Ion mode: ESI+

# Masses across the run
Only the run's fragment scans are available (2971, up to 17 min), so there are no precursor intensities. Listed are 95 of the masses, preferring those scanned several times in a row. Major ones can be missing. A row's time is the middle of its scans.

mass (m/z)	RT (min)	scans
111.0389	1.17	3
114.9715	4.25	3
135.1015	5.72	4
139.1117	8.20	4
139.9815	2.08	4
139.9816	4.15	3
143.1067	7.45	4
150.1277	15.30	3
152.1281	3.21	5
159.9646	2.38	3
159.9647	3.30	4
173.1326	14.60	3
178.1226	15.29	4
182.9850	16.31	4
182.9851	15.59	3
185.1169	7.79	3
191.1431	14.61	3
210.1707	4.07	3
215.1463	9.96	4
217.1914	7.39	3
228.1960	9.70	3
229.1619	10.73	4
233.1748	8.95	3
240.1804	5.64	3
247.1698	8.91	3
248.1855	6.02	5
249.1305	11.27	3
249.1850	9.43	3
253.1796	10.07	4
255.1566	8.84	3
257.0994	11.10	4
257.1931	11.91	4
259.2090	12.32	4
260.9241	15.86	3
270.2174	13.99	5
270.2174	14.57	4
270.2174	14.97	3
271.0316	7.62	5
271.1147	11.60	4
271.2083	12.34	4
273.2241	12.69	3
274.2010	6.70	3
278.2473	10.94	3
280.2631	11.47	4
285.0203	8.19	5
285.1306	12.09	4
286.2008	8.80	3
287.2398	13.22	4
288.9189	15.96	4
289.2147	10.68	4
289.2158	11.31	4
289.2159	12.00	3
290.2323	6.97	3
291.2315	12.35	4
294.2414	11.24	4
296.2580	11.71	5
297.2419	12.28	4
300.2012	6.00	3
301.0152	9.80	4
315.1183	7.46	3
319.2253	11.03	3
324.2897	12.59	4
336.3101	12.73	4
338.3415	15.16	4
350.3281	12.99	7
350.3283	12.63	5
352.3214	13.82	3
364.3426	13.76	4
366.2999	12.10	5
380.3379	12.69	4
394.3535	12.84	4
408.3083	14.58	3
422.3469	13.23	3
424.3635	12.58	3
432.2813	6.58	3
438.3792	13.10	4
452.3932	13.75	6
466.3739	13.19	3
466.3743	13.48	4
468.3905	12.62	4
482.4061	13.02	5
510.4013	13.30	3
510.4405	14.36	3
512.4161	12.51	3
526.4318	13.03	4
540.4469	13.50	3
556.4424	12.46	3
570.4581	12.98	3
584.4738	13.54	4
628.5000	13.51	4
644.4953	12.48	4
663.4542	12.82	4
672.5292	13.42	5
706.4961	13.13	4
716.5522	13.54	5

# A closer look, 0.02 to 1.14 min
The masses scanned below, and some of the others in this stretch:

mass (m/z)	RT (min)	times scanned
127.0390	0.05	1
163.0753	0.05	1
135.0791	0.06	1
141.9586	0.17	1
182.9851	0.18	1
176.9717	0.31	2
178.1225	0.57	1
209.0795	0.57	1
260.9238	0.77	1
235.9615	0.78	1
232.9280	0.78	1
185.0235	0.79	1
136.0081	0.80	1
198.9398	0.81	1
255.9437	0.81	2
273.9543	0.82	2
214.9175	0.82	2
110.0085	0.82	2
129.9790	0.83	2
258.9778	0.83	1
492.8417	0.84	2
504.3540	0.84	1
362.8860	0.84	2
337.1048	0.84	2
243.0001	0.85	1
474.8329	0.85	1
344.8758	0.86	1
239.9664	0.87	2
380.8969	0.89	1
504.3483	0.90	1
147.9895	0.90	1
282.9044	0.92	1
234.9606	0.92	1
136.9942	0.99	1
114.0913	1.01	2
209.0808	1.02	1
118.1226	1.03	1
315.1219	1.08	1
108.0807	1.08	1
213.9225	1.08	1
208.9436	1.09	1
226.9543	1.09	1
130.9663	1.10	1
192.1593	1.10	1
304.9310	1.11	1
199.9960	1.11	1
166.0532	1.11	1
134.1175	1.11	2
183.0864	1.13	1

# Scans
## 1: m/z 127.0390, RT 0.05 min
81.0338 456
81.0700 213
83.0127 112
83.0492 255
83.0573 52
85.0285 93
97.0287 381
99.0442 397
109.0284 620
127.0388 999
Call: The ion is C6H7O3+. (p = 1.00).
Peak assignments:
m/z 81.0338 C5H5O+ loss of CH2O2
m/z 83.0127 C4H3O2+ loss of C2H4O
m/z 83.0492 C5H7O+ loss of CO2
m/z 85.0285 C4H5O2+ loss of C2H2O
m/z 97.0287 C5H5O2+ loss of CH2O
m/z 99.0442 C5H7O2+ loss of CO
m/z 109.0284 C6H5O2+ loss of H2O
m/z 127.0388 C6H7O3+ precursor

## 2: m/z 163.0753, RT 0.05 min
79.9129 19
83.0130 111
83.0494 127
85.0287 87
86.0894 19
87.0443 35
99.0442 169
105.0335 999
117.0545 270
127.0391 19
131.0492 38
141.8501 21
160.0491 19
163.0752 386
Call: The ion is C10H11O2+. (p = 0.97).
Peak assignments:
m/z 83.0130 C4H3O2+ loss of C6H8
m/z 83.0494 C5H7O+ loss of C5H4O
m/z 85.0287 C4H5O2+ loss of C6H6
m/z 99.0442 C5H7O2+ loss of C5H4
m/z 105.0335 C7H5O+ loss of C3H6O
m/z 163.0752 C10H11O2+ precursor

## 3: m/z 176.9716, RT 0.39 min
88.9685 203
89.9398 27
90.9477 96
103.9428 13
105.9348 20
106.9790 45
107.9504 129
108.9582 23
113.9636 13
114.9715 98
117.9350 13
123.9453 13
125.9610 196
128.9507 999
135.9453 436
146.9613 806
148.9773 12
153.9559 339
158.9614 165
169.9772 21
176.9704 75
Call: Reads as inorganic or metal-containing ion. (p = 0.80)

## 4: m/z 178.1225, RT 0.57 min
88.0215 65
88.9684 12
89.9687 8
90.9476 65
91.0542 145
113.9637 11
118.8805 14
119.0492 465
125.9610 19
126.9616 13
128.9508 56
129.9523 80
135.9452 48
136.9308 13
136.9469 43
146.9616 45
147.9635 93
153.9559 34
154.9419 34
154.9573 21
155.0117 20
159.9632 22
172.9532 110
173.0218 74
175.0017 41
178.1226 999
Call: The ion is C11H16NO+. (p = 0.99).
Peak assignments:
m/z 91.0542 C7H7+ loss of C4H9NO
m/z 119.0492 C8H7O+ loss of C3H9N
m/z 178.1226 C11H16NO+ precursor

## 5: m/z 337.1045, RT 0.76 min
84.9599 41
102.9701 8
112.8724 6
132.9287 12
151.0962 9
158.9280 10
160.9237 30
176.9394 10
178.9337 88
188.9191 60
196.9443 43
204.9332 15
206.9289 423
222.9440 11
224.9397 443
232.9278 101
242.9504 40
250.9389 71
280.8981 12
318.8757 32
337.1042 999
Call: The ion is C18H18NaO5+. Another ion of the same compound would help confirm this.

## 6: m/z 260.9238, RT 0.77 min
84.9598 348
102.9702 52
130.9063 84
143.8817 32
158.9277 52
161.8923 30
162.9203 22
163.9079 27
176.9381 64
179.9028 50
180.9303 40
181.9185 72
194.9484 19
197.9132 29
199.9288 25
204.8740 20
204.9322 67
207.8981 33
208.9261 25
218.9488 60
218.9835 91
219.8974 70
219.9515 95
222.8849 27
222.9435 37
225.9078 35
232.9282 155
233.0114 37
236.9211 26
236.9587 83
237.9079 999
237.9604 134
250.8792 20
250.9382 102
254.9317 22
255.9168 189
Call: Reads as inorganic or metal-containing ion. (p = 0.80)

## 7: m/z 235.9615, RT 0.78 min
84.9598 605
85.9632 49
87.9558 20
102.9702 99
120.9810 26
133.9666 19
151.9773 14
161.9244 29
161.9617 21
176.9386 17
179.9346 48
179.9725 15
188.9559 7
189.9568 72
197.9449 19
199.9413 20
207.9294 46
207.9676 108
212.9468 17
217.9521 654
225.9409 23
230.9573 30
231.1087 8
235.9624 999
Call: Reads as inorganic or metal-containing ion. (p = 0.80)

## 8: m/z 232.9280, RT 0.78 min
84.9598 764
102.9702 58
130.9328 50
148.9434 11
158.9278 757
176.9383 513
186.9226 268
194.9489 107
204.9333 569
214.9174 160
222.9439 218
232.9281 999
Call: Reads as inorganic or metal-containing ion. (p = 0.80)

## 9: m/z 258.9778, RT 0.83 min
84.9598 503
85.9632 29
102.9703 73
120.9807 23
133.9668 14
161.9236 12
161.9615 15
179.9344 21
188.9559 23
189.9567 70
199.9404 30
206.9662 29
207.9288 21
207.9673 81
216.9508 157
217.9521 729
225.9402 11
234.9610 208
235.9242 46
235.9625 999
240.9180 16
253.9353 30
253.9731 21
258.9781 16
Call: Reads as inorganic or metal-containing ion. (p = 0.80)

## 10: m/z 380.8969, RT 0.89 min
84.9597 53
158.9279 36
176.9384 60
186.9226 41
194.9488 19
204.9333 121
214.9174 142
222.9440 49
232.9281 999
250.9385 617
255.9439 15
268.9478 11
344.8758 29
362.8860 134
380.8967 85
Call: Reads as inorganic or metal-containing ion. (p = 0.80)

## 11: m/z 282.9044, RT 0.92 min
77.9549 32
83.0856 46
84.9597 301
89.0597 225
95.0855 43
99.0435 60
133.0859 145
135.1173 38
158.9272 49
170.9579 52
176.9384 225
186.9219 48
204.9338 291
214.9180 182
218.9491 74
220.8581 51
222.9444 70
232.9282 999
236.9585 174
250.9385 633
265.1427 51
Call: Reads as inorganic or metal-containing ion. (p = 0.80)

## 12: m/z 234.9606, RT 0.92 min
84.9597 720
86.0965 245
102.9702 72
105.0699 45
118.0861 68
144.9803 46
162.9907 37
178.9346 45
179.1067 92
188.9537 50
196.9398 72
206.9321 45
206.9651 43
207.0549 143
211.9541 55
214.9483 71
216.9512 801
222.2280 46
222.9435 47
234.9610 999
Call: Reads as inorganic or metal-containing ion. (p = 0.80)

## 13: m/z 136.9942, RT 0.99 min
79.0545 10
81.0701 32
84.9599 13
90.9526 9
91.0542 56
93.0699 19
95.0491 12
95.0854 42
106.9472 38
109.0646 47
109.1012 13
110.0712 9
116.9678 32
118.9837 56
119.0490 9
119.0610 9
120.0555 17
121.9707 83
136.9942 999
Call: Mass differences fit H2O to 118.9837, C2H6O to 90.9526.

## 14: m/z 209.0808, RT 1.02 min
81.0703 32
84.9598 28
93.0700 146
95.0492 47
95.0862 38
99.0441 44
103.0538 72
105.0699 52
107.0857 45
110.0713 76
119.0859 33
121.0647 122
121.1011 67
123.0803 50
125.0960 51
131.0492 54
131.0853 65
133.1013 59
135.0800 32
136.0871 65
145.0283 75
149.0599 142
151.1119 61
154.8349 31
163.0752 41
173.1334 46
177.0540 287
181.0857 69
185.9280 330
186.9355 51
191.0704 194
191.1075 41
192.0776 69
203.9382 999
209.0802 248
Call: The ion is C11H13O4+.

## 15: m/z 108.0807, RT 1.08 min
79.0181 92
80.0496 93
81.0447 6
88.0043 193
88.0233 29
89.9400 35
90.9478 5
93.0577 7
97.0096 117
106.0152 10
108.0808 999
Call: C7H10N+; most likely C7H9N as [M+H]+. No structure assigned.

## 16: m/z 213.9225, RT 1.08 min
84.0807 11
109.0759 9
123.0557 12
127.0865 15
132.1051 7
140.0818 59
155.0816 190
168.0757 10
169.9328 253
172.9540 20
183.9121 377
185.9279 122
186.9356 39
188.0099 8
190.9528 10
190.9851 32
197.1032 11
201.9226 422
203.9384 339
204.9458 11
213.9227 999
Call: Reads as inorganic or metal-containing ion. (p = 0.80)

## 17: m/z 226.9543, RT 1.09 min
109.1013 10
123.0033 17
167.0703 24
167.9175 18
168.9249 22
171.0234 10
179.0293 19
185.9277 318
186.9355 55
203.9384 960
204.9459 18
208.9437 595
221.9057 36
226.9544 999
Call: Reads as salt cluster ion. (p = 0.80)

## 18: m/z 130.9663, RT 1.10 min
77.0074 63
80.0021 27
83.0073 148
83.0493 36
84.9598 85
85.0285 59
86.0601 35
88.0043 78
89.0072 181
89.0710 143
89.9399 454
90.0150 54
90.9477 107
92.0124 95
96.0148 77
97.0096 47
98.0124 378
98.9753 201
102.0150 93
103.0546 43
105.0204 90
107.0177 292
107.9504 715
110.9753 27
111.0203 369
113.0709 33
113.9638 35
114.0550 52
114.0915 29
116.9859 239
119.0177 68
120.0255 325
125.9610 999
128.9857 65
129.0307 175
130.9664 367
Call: Unknown.

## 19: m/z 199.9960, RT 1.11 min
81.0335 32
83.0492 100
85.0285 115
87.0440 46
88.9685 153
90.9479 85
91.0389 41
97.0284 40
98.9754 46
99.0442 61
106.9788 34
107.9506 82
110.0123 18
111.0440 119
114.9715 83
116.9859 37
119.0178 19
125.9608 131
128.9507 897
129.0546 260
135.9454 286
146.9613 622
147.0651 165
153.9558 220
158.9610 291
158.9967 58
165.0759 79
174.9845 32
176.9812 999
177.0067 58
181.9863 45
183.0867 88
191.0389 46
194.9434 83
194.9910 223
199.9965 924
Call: Reads as inorganic or metal-containing ion. (p = 0.80)

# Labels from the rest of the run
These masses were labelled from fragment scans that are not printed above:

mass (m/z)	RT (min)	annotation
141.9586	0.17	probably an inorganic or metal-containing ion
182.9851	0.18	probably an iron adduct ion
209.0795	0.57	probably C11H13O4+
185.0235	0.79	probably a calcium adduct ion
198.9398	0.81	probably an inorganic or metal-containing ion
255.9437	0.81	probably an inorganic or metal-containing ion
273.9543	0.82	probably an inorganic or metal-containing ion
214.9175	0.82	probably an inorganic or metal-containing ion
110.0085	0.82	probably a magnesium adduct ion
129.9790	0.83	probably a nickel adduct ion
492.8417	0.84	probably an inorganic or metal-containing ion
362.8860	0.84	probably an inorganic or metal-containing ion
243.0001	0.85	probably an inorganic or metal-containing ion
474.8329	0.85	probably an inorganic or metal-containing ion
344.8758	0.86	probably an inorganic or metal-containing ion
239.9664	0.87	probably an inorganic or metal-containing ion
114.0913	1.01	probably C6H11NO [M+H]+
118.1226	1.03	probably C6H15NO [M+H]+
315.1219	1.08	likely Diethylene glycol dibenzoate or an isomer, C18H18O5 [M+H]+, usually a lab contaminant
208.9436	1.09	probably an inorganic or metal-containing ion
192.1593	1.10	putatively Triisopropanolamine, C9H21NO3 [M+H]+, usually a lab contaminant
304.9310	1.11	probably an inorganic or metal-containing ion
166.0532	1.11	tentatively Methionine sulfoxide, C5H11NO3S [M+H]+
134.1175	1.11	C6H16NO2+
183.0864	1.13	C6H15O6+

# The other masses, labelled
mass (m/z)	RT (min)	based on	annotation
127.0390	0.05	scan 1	C6H7O3+
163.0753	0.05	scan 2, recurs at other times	C10H11O2+ (perhaps background, or a peak's tail)
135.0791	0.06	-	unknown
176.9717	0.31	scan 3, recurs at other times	probably an inorganic or metal-containing ion (perhaps background, or a peak's tail)
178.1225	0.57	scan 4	C11H16NO+
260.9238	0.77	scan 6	probably an inorganic or metal-containing ion
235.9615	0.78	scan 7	probably an inorganic or metal-containing ion
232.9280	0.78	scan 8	probably an inorganic or metal-containing ion
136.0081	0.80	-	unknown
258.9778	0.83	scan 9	probably an inorganic or metal-containing ion
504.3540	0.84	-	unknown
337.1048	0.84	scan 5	probably C18H18NaO5+
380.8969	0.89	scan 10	probably an inorganic or metal-containing ion
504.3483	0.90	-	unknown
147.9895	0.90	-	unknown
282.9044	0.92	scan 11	probably an inorganic or metal-containing ion
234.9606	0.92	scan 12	probably an inorganic or metal-containing ion
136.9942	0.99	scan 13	unknown
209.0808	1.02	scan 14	probably C11H13O4+
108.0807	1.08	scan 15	probably C7H9N [M+H]+
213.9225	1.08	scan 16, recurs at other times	probably an inorganic or metal-containing ion (perhaps background, or a peak's tail)
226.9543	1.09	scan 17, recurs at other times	probably a salt cluster ion (perhaps background, or a peak's tail)
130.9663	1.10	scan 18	unknown
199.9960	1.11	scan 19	probably an inorganic or metal-containing ion